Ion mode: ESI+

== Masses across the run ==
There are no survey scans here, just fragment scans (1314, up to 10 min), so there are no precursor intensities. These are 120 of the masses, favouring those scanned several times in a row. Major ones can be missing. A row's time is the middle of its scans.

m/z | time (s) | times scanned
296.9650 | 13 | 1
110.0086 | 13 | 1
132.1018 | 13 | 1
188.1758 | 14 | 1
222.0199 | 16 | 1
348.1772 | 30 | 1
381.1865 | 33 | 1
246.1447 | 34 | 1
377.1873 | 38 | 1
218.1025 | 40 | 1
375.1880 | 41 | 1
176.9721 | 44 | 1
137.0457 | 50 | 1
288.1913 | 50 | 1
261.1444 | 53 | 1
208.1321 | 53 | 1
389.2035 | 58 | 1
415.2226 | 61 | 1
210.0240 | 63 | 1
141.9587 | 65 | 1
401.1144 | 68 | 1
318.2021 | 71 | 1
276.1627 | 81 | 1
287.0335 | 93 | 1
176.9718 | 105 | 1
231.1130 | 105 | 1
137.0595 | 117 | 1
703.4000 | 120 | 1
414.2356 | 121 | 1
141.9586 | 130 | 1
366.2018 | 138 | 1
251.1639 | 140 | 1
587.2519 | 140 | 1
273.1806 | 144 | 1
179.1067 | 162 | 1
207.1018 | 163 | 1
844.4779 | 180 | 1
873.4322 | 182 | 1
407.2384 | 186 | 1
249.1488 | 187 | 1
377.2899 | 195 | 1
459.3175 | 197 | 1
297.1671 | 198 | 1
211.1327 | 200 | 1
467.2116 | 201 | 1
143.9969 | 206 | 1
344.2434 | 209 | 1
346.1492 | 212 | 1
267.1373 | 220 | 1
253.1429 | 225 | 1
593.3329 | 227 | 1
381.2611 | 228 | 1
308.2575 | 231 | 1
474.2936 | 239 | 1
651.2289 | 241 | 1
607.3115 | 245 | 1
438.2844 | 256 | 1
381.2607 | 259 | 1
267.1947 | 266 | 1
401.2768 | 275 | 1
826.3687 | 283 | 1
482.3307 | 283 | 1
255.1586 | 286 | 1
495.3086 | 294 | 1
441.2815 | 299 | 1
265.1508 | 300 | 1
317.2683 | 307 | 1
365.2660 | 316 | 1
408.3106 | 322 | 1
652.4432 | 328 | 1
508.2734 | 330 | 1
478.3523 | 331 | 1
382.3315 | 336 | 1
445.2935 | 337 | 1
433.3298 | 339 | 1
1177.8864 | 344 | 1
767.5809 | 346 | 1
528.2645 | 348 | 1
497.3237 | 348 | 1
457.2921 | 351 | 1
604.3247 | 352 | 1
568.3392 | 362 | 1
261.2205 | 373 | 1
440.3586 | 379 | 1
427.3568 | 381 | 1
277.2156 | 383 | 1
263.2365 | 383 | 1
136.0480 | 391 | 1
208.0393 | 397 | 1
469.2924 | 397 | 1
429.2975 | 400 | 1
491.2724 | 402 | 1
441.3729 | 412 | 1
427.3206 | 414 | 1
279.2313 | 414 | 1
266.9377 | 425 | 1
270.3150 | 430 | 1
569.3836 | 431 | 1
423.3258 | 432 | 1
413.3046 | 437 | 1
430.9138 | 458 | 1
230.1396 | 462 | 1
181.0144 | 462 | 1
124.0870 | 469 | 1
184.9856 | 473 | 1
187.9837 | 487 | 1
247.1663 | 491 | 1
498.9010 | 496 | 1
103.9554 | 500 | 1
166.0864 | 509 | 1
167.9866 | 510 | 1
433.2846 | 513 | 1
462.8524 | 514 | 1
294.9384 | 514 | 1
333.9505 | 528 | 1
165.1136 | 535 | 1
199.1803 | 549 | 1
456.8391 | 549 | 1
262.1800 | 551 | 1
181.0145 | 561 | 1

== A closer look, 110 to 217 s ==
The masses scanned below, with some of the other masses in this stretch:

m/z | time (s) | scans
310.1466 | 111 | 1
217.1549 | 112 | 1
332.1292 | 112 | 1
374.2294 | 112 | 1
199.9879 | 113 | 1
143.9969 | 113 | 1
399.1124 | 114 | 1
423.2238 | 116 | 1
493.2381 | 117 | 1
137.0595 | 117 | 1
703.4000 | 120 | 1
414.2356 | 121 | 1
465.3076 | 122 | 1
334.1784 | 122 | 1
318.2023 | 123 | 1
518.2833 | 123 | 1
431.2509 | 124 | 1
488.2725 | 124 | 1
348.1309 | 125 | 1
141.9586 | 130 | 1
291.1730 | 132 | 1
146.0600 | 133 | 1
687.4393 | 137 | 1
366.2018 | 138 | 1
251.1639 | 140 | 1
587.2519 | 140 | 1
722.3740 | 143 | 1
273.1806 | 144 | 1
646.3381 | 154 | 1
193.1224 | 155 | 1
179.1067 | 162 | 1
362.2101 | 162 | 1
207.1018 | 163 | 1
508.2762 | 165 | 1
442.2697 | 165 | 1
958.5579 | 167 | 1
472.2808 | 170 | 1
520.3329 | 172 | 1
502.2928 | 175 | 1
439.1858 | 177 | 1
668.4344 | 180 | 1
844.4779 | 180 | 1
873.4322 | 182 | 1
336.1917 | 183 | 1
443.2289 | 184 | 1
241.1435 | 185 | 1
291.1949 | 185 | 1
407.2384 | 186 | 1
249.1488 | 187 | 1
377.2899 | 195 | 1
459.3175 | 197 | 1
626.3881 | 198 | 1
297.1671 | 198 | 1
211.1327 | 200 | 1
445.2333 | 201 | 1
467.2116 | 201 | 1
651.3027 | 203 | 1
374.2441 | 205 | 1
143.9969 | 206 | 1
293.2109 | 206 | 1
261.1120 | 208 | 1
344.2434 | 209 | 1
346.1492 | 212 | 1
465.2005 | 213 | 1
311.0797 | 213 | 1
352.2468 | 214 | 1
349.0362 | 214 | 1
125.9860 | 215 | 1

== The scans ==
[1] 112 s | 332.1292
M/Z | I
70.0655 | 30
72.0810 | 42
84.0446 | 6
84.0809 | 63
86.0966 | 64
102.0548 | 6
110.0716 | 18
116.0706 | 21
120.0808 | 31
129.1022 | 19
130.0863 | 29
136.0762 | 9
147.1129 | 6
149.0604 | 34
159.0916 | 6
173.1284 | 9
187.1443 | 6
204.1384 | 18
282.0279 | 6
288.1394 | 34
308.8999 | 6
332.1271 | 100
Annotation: Neutral losses: CO2 to 288.1394. Low-mass fragments fit 147.1129 C6H15N2O2+, 136.0762 C8H10NO+, 130.0863 C6H12NO2+, 129.1022 C6H13N2O+, 120.0808 C8H10N+, 116.0706 C5H10NO2+, 102.0548 C4H8NO2+, 86.0966 C5H12N+, 84.0809 C5H10N+, 84.0446 C4H6NO+, 72.0810 C4H10N+, 70.0655 C4H8N+. Formula: undetermined. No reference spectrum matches.

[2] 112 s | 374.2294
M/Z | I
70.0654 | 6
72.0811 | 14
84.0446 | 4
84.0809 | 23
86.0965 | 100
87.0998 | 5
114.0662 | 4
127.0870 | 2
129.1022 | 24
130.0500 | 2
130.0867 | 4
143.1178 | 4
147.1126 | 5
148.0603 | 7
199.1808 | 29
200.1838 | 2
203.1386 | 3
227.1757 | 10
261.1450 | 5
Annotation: [M+H]+ of C17H31N3O6; a weak lead is Ile-Ile-Glu, CCC(C)C(N)C(=O)NC(C(=O)NC(CCC(=O)O)C(=O)O)C(C)CC or something close to it. Confidence 0.51.
Assigned peaks:
  261.1450 C11H21N2O5+
  227.1757 C12H23N2O2+
  199.1808 C11H23N2O+
  148.0603 C5H10NO4+
  147.1126 C6H15N2O2+
  130.0867 C6H12NO2+
  129.1022 C6H13N2O+
  114.0662 C4H8N3O+
  86.0965 C5H12N+
  84.0809 C5H10N+
  84.0446 C4H6NO+
  72.0811 C4H10N+
  70.0654 C4H8N+
Ranked candidates for C17H31N3O6 [M+H]+:
  Ile-Ile-Glu, CCC(C)C(N)C(=O)NC(C(=O)NC(CCC(=O)O)C(=O)O)C(C)CC, p=0.16
  Leu-Leu-Glu, CC(C)CC(N)C(=O)NC(CC(C)C)C(=O)NC(CCC(=O)O)C(=O)O, p=0.10
  Ile-Leu-Glu, CCC(C)C(N)C(=O)NC(CC(C)C)C(=O)NC(CCC(=O)O)C(=O)O, p=0.07
  Leu-Ile-Glu, CCC(C)C(NC(=O)C(N)CC(C)C)C(=O)NC(CCC(=O)O)C(=O)O, p=0.05
  not listed, p=0.62

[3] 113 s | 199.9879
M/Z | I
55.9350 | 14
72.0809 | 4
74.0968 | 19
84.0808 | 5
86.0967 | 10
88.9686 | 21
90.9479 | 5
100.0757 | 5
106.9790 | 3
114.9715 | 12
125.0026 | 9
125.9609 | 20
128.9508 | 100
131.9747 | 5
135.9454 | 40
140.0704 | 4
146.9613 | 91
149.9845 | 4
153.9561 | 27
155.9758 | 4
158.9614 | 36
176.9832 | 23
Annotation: Likely inorganic or metal-containing ion. Confidence 0.80.

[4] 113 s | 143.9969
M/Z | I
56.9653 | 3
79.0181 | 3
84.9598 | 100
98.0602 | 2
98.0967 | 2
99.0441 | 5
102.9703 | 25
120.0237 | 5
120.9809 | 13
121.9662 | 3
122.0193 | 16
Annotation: Likely inorganic or metal-containing ion. Confidence 0.80.

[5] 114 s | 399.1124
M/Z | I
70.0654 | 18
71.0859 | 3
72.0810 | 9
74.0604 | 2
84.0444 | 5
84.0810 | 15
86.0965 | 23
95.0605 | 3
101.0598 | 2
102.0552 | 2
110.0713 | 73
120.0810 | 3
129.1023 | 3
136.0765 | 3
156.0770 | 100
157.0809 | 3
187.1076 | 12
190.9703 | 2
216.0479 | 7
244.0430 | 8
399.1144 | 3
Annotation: Low-mass fragments fit 110.0713 C5H8N3+, 86.0965 C5H12N+, 84.0810 C5H10N+, 72.0810 C4H10N+, 70.0654 C4H8N+. Ranked ion formulas (unconfirmed): C19H19N4O4S+, score 0.22. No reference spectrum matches.

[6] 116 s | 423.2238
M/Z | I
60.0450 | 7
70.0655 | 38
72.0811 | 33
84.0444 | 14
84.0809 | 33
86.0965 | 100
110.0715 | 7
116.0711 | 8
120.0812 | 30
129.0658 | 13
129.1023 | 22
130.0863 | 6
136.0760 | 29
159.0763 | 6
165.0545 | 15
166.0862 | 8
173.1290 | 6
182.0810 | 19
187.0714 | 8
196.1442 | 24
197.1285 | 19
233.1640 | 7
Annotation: [M+H]+ of C20H30N4O6; a weak lead is Ile-Gln-Tyr, CCC(C)C(N)C(=O)NC(CCC(N)=O)C(=O)NC(Cc1ccc(O)cc1)C(=O)O or something close to it. This scan alone may not settle the call. Confidence 0.51.
Assigned peaks:
  233.1640 C14H21N2O+
  197.1285 C10H17N2O2+
  196.1442 C10H18N3O+
  187.0714 C7H11N2O4+
  182.0810 C9H12NO3+
  173.1290 C8H17N2O2+
  166.0862 C9H12NO2+
  165.0545 C9H9O3+
  159.0763 C6H11N2O3+
  136.0760 C8H10NO+
  130.0863 C6H12NO2+
  129.1023 C6H13N2O+
  129.0658 C5H9N2O2+
  120.0812 C8H10N+
  116.0711 C5H10NO2+
  110.0715 C5H8N3+
  86.0965 C5H12N+
  84.0809 C5H10N+
  84.0444 C4H6NO+
  72.0811 C4H10N+
  70.0655 C4H8N+
  60.0450 C2H6NO+
Ranked candidates for C20H30N4O6 [M+H]+:
  Ile-Gln-Tyr, CCC(C)C(N)C(=O)NC(CCC(N)=O)C(=O)NC(Cc1ccc(O)cc1)C(=O)O, p=0.18
  Leu-Gln-Tyr, CC(C)CC(N)C(=O)NC(CCC(N)=O)C(=O)NC(Cc1ccc(O)cc1)C(=O)O, p=0.03
  not listed, p=0.79

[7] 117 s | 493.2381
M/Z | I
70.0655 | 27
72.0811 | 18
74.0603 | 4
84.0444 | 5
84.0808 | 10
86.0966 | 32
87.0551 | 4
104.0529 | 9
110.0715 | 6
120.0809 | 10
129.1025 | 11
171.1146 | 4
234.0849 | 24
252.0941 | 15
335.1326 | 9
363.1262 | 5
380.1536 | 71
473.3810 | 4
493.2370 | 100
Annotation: Ion formula probably C20H34N6NaO7+. Confidence 0.66.
Assigned peaks:
  493.2370 C20H34N6NaO7+ (precursor)
  380.1536 C14H23N5NaO6+
  363.1262 C14H20N4NaO6+
  252.0941 C6H14N5O6+
  234.0849 C9H13N3NaO3+
  129.1025 C6H13N2O+
  120.0809 C8H10N+
  110.0715 C5H8N3+
  87.0551 C3H7N2O+
  86.0966 C5H12N+
  84.0808 C5H10N+
  84.0444 C4H6NO+
  74.0603 C3H8NO+
  72.0811 C4H10N+
  70.0655 C4H8N+

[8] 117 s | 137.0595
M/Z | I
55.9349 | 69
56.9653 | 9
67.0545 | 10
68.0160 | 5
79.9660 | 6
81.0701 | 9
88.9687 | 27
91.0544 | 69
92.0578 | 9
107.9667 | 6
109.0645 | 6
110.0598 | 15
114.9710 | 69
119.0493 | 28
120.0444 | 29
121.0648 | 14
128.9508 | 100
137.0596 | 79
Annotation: Composition C8H9O2+; not identified further.

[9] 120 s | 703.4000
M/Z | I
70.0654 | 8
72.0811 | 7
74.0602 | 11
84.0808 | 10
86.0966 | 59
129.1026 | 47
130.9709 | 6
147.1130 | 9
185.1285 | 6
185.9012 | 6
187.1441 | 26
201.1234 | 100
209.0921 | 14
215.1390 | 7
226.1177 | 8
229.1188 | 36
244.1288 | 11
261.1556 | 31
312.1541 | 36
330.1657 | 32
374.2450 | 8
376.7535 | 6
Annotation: Low-mass fragments fit 147.1130 C6H15N2O2+, 129.1026 C6H13N2O+, 86.0966 C5H12N+, 84.0808 C5H10N+, 74.0602 C3H8NO+, 72.0811 C4H10N+, 70.0654 C4H8N+. Formula: undetermined. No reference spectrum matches.

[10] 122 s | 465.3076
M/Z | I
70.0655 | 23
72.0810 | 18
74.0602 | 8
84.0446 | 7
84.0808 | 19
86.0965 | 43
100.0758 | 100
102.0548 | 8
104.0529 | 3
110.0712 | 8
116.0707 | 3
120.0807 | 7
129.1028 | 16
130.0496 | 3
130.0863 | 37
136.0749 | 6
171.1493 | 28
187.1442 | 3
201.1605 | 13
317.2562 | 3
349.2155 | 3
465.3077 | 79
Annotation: Ion C24H41N4O5+, likely [M+H]+ of C24H40N4O5; structure open. Confidence 0.74.
Assigned peaks:
  465.3077 C24H41N4O5+ (precursor)
  201.1605 C10H21N2O2+
  171.1493 C9H19N2O+
  136.0749 C8H10NO+
  130.0863 C6H12NO2+
  129.1028 C6H13N2O+
  120.0807 C8H10N+
  110.0712 C5H8N3+
  102.0548 C4H8NO2+
  100.0758 C5H10NO+
  86.0965 C5H12N+
  84.0808 C5H10N+
  84.0446 C4H6NO+
  74.0602 C3H8NO+
  72.0810 C4H10N+
  70.0655 C4H8N+
Ranked candidates for C24H40N4O5 [M+H]+:
  CC(=O)NCCCNCCCCN(CCCNC(=O)C(C)O)C(=O)CCc1ccc(O)cc1 (in silico), p=0.11
  not listed, p=0.89

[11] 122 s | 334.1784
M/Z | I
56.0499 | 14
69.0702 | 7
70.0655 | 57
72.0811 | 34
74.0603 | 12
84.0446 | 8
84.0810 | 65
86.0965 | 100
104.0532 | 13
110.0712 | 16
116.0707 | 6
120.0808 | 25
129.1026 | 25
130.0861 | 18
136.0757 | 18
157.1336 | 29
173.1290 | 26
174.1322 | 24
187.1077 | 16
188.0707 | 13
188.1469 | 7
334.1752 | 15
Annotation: Ion C14H28N3O4S+, likely [M+H]+ of C14H27N3O4S; structure open. This scan alone may not settle the call. Confidence 0.91.
Assigned peaks:
  188.1469 C10H22NS+
  187.1077 C8H15N2O3+
  173.1290 C8H17N2O2+
  157.1336 C8H17N2O+
  136.0757 C8H10NO+
  130.0861 C6H12NO2+
  129.1026 C6H13N2O+
  120.0808 C8H10N+
  116.0707 C5H10NO2+
  110.0712 C5H8N3+
  104.0532 C4H10NS+
  86.0965 C5H12N+
  84.0810 C5H10N+
  84.0446 C4H6NO+
  74.0603 C3H8NO+
  72.0811 C4H10N+
  70.0655 C4H8N+
  69.0702 C5H9+
  56.0499 C3H6N+
Ranked candidates for C14H27N3O4S [M+H]+:
  Ala-Ile-Met, CCC(C)C(NC(=O)C(C)N)C(=O)NC(CCSC)C(=O)O, p=0.29
  Ala-Leu-Met, CSCCC(NC(=O)C(CC(C)C)NC(=O)C(C)N)C(=O)O, p=0.07
  not listed, p=0.64

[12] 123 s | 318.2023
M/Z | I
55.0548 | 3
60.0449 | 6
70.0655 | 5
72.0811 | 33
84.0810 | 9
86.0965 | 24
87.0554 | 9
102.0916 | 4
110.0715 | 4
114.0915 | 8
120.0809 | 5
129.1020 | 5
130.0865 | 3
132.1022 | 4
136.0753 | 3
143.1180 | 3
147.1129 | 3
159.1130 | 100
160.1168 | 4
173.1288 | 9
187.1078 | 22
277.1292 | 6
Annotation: Ion C14H28N3O5+, likely [M+H]+ of C14H27N3O5; structure open. Confidence 0.97. Class: Carboxylic acids and derivatives.
Assigned peaks:
  187.1078 C8H15N2O3+
  173.1288 C8H17N2O2+
  159.1130 C7H15N2O2+
  132.1022 C6H14NO2+
  129.1020 C6H13N2O+
  120.0809 C8H10N+
  114.0915 C6H12NO+
  102.0916 C5H12NO+
  87.0554 C3H7N2O+
  86.0965 C5H12N+
  84.0810 C5H10N+
  72.0811 C4H10N+
  70.0655 C4H8N+
  60.0449 C2H6NO+
Ranked candidates for C14H27N3O5 [M+H]+:
  Ser-Val-Ile, CCC(C)C(NC(=O)C(NC(=O)C(N)CO)C(C)C)C(=O)O, p=0.20
  Ser-Val-Leu, CC(C)CC(NC(=O)C(NC(=O)C(N)CO)C(C)C)C(=O)O, p=0.15
  Ser-Leu-Val, CC(C)CC(NC(=O)C(N)CO)C(=O)NC(C(=O)O)C(C)C, p=0.07
  not listed, p=0.58

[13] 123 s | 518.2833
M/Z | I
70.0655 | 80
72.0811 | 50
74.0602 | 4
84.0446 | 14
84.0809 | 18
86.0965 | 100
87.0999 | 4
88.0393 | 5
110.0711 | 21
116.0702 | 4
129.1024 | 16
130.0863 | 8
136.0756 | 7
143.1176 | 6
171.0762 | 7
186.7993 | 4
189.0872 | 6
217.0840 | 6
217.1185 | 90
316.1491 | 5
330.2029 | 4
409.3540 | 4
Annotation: Ion C22H40N5O9+, likely [M+H]+ of C22H39N5O9; structure open. This scan alone may not settle the call. Confidence 0.73.
Assigned peaks:
  316.1491 C13H22N3O6+
  217.1185 C9H17N2O4+
  189.0872 C7H13N2O4+
  171.0762 C7H11N2O3+
  143.1176 C7H15N2O+
  136.0756 C8H10NO+
  130.0863 C6H12NO2+
  129.1024 C6H13N2O+
  110.0711 C5H8N3+
  88.0393 C3H6NO2+
  86.0965 C5H12N+
  84.0809 C5H10N+
  84.0446 C4H6NO+
  72.0811 C4H10N+
  70.0655 C4H8N+

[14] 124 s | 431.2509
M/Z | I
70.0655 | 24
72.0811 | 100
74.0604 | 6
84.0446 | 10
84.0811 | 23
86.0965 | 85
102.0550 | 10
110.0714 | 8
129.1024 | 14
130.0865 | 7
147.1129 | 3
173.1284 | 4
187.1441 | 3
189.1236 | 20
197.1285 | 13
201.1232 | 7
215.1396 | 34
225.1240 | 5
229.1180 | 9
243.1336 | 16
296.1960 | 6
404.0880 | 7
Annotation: [M+H]+ of C19H34N4O7; a weak lead is CCC(C)C(N)C(=O)NC(C)C(=O)NC(C(=O)NC(CCC(=O)O)C(=O)O)C(C)C or something close to it. Confidence 0.51.
Assigned peaks:
  296.1960 C15H26N3O3+
  243.1336 C11H19N2O4+
  229.1180 C10H17N2O4+
  225.1240 C11H17N2O3+
  215.1396 C10H19N2O3+
  201.1232 C9H17N2O3+
  197.1285 C10H17N2O2+
  189.1236 C8H17N2O3+
  130.0865 C6H12NO2+
  129.1024 C6H13N2O+
  110.0714 C5H8N3+
  102.0550 C4H8NO2+
  86.0965 C5H12N+
  84.0811 C5H10N+
  84.0446 C4H6NO+
  74.0604 C3H8NO+
  72.0811 C4H10N+
  70.0655 C4H8N+

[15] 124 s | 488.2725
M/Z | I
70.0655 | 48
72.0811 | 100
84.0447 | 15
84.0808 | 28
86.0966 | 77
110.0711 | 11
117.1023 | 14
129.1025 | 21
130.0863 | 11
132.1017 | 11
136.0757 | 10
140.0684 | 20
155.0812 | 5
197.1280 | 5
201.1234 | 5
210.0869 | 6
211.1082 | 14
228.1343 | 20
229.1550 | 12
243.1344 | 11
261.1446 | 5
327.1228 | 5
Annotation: Ion C21H38N5O8+, likely [M+H]+ of C21H37N5O8; structure open. Confidence 0.88.
Assigned peaks:
  261.1446 C11H21N2O5+
  243.1344 C11H19N2O4+
  229.1550 C11H21N2O3+
  228.1343 C10H18N3O3+
  211.1082 C10H15N2O3+
  210.0869 C9H12N3O3+
  201.1234 C9H17N2O3+
  197.1280 C10H17N2O2+
  155.0812 C7H11N2O2+
  140.0684 C5H8N4O+•
  136.0757 C8H10NO+
  132.1017 C6H14NO2+
  130.0863 C6H12NO2+
  129.1025 C6H13N2O+
  117.1023 C5H13N2O+
  110.0711 C5H8N3+
  86.0966 C5H12N+
  84.0808 C5H10N+
  84.0447 C4H6NO+
  72.0811 C4H10N+
  70.0655 C4H8N+
Ranked candidates for C21H37N5O8 [M+H]+:
  CC(C)CC(NC(=O)C(CCC(=O)O)NC(=O)C(CCC(N)=O)NC(=O)C(N)C(C)C)C(=O)O (in silico), p=0.09
  CCC(C)C(NC(=O)C(CCC(=O)O)NC(=O)C(CCC(N)=O)NC(=O)C(N)C(C)C)C(=O)O (in silico), p=0.04
  not listed, p=0.87

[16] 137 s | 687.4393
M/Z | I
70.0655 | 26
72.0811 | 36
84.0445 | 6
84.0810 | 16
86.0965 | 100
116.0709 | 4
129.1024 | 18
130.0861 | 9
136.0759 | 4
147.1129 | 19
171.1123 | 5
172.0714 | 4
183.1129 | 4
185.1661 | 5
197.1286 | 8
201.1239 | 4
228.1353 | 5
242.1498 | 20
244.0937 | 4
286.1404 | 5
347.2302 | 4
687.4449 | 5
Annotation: Ion formula probably C31H59N8O9+. Confidence 0.66.
Assigned peaks:
  687.4449 C31H59N8O9+ (precursor)
  242.1498 C11H20N3O3+
  228.1353 C10H18N3O3+
  201.1239 C9H17N2O3+
  197.1286 C10H17N2O2+
  183.1129 C9H15N2O2+
  172.0714 C6H10N3O3+
  171.1123 C8H15N2O2+
  147.1129 C6H15N2O2+
  136.0759 C8H10NO+
  130.0861 C6H12NO2+
  129.1024 C6H13N2O+
  86.0965 C5H12N+
  84.0810 C5H10N+
  84.0445 C4H6NO+
  72.0811 C4H10N+
  70.0655 C4H8N+

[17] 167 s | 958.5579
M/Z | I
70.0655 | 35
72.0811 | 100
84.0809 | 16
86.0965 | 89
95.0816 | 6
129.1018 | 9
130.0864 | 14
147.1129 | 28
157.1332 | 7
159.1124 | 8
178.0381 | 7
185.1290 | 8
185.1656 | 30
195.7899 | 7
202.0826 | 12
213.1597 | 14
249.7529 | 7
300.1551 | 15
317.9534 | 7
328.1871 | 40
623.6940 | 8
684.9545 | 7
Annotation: Ion C42H76N11O14+, likely [M+H]+ of C42H75N11O14; structure open. Confidence 0.86. Class: Carboxylic acids and derivatives.
Assigned peaks:
  300.1551 C13H22N3O5+
  213.1597 C11H21N2O2+
  202.0826 C7H12N3O4+
  185.1656 C10H21N2O+
  185.1290 C9H17N2O2+
  159.1124 C7H15N2O2+
  157.1332 C8H17N2O+
  147.1129 C6H15N2O2+
  130.0864 C6H12NO2+
  129.1018 C6H13N2O+
  86.0965 C5H12N+
  84.0809 C5H10N+
  72.0811 C4H10N+
  70.0655 C4H8N+

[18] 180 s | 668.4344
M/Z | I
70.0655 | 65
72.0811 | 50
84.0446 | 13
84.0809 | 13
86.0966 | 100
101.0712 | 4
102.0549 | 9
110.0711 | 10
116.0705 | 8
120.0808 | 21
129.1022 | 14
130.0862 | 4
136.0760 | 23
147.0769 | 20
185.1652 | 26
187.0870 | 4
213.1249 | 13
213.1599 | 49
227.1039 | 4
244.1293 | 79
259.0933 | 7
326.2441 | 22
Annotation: Ion formula probably C32H58N7O8+. Confidence 0.80.
Assigned peaks:
  326.2441 C17H32N3O3+
  244.1293 C10H18N3O4+
  213.1599 C11H21N2O2+
  187.0870 C11H11N2O+
  185.1652 C10H21N2O+
  147.0769 C5H11N2O3+
  136.0760 C8H10NO+
  130.0862 C6H12NO2+
  129.1022 C6H13N2O+
  120.0808 C8H10N+
  116.0705 C5H10NO2+
  110.0711 C5H8N3+
  102.0549 C4H8NO2+
  101.0712 C4H9N2O+
  86.0966 C5H12N+
  84.0809 C5H10N+
  84.0446 C4H6NO+
  72.0811 C4H10N+
  70.0655 C4H8N+

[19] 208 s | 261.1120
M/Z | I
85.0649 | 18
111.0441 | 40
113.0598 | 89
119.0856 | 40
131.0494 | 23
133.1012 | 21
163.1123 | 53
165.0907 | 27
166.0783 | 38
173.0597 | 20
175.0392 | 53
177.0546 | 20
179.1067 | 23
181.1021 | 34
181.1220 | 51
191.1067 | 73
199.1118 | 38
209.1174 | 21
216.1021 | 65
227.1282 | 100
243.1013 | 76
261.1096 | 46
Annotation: Neutral losses: H2O to 243.1013. Low-mass fragments fit 163.1123 C11H15O+, 133.1012 C10H13+, 119.0856 C9H11+, 113.0598 C6H9O2+, 111.0441 C6H7O2+, 85.0649 C5H9O+. Formula: undetermined. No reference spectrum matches.

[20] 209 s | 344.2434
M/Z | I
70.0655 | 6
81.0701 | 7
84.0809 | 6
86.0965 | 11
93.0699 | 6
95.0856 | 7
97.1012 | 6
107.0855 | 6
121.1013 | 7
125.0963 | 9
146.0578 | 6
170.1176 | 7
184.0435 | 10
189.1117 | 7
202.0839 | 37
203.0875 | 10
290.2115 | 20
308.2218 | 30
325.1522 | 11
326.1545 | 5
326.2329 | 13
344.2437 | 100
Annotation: Composition C18H34NO5+; not identified further. Confidence 0.92.
Assigned peaks:
  344.2437 C18H34NO5+ (precursor)
  326.2329 C18H32NO4+ (H2O lost)
  308.2218 C18H30NO3+ (2 H2O lost)
  290.2115 C18H28NO2+ (3 H2O lost)
  189.1117 C9H17O4+
  170.1176 C9H16NO2+
  125.0963 C8H13O+
  121.1013 C9H13+
  107.0855 C8H11+
  97.1012 C7H13+
  95.0856 C7H11+
  93.0699 C7H9+
  86.0965 C5H12N+
  84.0809 C5H10N+
  81.0701 C6H9+
  70.0655 C4H8N+

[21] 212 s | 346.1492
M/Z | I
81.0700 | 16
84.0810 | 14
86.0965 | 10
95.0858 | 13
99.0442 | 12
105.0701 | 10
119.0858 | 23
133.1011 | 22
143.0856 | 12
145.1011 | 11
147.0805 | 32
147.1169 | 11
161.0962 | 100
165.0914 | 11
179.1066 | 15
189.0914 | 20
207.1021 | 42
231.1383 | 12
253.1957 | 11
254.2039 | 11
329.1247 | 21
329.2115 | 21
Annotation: Composition C15H24NO8+; not identified further. Confidence 0.96.
Assigned peaks:
  329.1247 C15H21O8+ (NH3 lost)
  207.1021 C12H15O3+
  189.0914 C12H13O2+
  179.1066 C11H15O2+
  165.0914 C10H13O2+
  161.0962 C11H13O+
  147.1169 C11H15+
  147.0805 C10H11O+
  145.1011 C11H13+
  143.0856 C11H11+
  133.1011 C10H13+
  119.0858 C9H11+
  105.0701 C8H9+
  99.0442 C5H7O2+
  95.0858 C7H11+
  81.0700 C6H9+

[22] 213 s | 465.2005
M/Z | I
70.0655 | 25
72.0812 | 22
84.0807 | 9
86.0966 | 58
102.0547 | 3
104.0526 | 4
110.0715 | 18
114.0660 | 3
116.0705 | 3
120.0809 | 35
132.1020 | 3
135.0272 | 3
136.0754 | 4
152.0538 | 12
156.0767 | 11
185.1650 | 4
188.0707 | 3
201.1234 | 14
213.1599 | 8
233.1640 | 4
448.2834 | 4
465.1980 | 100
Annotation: Low-mass fragments fit 156.0767 C6H10N3O2+, 132.1020 C6H14NO2+, 120.0809 C8H10N+, 114.0660 C4H8N3O+, 102.0547 C4H8NO2+, 86.0966 C5H12N+, 84.0807 C5H10N+, 72.0812 C4H10N+, 70.0655 C4H8N+. Formula: undetermined. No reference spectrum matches.

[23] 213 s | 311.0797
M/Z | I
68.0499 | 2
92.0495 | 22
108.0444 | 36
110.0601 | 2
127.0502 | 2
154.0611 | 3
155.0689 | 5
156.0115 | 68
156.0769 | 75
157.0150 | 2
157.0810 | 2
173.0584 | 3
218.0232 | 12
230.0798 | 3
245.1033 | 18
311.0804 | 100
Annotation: [M+H]+ of Sulfadimethoxine (C12H14N4O4S); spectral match. c1(OC)cc(NS(=O)(=O)c2ccc(N)cc2)nc(OC)n1 Alternative with the same formula: Sulfadoxine (COc1ncnc(NS(=O)(=O)c2ccc(N)cc2)c1OC).
Assigned peaks:
  311.0804 C12H15N4O4S+ (precursor)
  245.1033 C12H13N4O2+ (H2O2S lost)
  218.0232 C6H8N3O4S+ (C6H7N lost)
  156.0769 C6H10N3O2+
  156.0115 C6H6NO2S+
  154.0611 C6H8N3O2+
  127.0502 C5H7N2O2+
  110.0601 C6H8NO+
  108.0444 C6H6NO+
  92.0495 C6H6N+

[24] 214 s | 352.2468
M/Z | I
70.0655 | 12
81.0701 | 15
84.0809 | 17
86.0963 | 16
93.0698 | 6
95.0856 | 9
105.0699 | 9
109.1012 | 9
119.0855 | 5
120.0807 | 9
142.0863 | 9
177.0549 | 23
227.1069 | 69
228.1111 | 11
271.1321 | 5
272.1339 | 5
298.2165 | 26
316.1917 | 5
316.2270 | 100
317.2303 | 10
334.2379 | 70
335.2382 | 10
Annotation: Composition C20H34NO4+; not identified further. Confidence 0.95.
Assigned peaks:
  334.2379 C20H32NO3+ (H2O lost)
  316.2270 C20H30NO2+ (2 H2O lost)
  298.2165 C20H28NO+ (3 H2O lost)
  177.0549 C10H9O3+
  142.0863 C7H12NO2+
  120.0807 C8H10N+
  119.0855 C9H11+
  109.1012 C8H13+
  105.0699 C8H9+
  95.0856 C7H11+
  93.0698 C7H9+
  86.0963 C5H12N+
  84.0809 C5H10N+
  81.0701 C6H9+
  70.0655 C4H8N+

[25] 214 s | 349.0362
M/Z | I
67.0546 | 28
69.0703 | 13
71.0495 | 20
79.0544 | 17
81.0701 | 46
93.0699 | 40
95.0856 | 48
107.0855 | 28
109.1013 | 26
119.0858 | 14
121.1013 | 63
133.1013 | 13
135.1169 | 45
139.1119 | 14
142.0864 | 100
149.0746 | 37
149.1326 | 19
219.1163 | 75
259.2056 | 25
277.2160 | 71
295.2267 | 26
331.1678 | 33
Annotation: Appears at about the same time as scan 23, and the two masses fit one molecule, C12H14N4O4S, as [M+H]+ there and [M+K]+ here. [M+K]+ of C12H14N4O4S, probably Sulfadimethoxine, COc1cc(NS(=O)(=O)c2ccc(N)cc2)nc(OC)n1. Confidence 0.71. Class: Benzene and substituted derivatives. This ion alone may not settle the call.
Assigned peaks:
  142.0864 C7H12NO2+
  133.1013 C10H13+
  121.1013 C9H13+
  119.0858 C9H11+
  109.1013 C8H13+
  107.0855 C8H11+
  95.0856 C7H11+
  93.0699 C7H9+
  81.0701 C6H9+
  79.0544 C6H7+
  71.0495 C4H7O+
  69.0703 C5H9+
  67.0546 C5H7+

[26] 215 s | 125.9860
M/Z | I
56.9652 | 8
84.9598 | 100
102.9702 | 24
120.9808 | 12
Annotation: Reads as calcium adduct ion (CaC3H4NO2+). Confidence 0.65.

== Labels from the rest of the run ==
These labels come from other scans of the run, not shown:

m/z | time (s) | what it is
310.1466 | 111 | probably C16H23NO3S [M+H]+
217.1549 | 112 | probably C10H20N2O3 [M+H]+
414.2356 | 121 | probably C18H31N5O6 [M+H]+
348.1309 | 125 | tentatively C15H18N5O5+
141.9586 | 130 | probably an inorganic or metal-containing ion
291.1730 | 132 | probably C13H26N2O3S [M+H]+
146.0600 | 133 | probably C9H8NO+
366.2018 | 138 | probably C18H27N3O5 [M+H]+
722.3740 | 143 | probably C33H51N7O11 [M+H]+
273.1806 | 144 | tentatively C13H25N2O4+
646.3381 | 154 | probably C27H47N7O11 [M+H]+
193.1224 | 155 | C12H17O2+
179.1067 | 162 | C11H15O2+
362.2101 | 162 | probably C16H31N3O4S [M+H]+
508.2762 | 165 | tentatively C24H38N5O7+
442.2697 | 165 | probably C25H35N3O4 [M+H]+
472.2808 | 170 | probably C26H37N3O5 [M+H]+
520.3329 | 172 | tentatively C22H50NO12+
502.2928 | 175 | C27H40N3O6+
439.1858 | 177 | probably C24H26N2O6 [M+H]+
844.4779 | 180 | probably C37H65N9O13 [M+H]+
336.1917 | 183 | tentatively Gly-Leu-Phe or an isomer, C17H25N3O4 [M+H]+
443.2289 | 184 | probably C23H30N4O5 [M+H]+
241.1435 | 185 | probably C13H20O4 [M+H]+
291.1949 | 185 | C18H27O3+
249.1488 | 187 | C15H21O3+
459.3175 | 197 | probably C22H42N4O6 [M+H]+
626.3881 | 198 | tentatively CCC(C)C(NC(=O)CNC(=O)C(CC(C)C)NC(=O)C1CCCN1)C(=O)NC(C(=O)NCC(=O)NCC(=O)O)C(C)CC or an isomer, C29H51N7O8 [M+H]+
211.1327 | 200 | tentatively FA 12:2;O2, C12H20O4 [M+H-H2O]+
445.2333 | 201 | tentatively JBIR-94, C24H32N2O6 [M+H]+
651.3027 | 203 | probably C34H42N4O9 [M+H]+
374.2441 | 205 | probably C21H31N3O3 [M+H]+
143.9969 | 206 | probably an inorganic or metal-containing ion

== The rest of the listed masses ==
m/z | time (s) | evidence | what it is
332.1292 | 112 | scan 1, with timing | probably [M+Na]+ of the molecule that gives 310.1466 (C16H23NO3S)
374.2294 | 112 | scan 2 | tentatively Ile-Ile-Glu or an isomer, C17H31N3O6 [M+H]+
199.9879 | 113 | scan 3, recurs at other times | probably an inorganic or metal-containing ion (perhaps background, or a peak's tail)
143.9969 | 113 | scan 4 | probably an inorganic or metal-containing ion
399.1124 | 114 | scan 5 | no label
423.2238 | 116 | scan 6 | tentatively Ile-Gln-Tyr or an isomer, C20H30N4O6 [M+H]+
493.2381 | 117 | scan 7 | tentatively C20H34N6NaO7+
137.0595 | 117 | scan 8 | probably C8H9O2+
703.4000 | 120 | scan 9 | no label
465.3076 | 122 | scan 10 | probably C24H40N4O5 [M+H]+
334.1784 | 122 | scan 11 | probably C14H27N3O4S [M+H]+
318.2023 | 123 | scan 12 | probably C14H27N3O5 [M+H]+
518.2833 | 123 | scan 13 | probably C22H39N5O9 [M+H]+
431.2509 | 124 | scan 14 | tentatively CCC(C)C(N)C(=O)NC(C)C(=O)NC(C(=O)NC(CCC(=O)O)C(=O)O)C(C)C or an isomer, C19H34N4O7 [M+H]+
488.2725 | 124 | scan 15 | probably C21H37N5O8 [M+H]+
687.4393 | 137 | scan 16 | tentatively C31H59N8O9+
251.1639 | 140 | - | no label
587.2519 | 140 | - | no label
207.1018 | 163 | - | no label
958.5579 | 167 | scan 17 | probably C42H75N11O14 [M+H]+
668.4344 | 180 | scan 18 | tentatively C32H58N7O8+
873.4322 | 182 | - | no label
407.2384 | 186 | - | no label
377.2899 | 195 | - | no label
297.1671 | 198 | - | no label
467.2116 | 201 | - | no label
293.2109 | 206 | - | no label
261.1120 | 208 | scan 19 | no label
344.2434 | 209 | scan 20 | C18H34NO5+
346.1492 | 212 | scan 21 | C15H24NO8+
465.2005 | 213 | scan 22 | no label
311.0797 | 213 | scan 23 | putatively Sulfadimethoxine or an isomer, C12H14N4O4S [M+H]+, often an added standard
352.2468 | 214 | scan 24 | C20H34NO4+
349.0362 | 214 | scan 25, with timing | probably [M+K]+ of the molecule that gives 311.0797 (putatively Sulfadimethoxine or an isomer), often an added standard
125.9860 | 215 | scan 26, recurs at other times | probably a calcium adduct ion (perhaps background, or a peak's tail)

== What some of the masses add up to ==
- At 111 s, 2 masses probably come from one molecule, C16H23NO3S: 310.1466 [M+H]+ and 332.1292 [M+Na]+.
- At 213 s, 2 masses probably come from one molecule, putatively Sulfadimethoxine or an isomer (C12H14N4O4S), often an added standard: 311.0797 [M+H]+ and 349.0362 [M+K]+.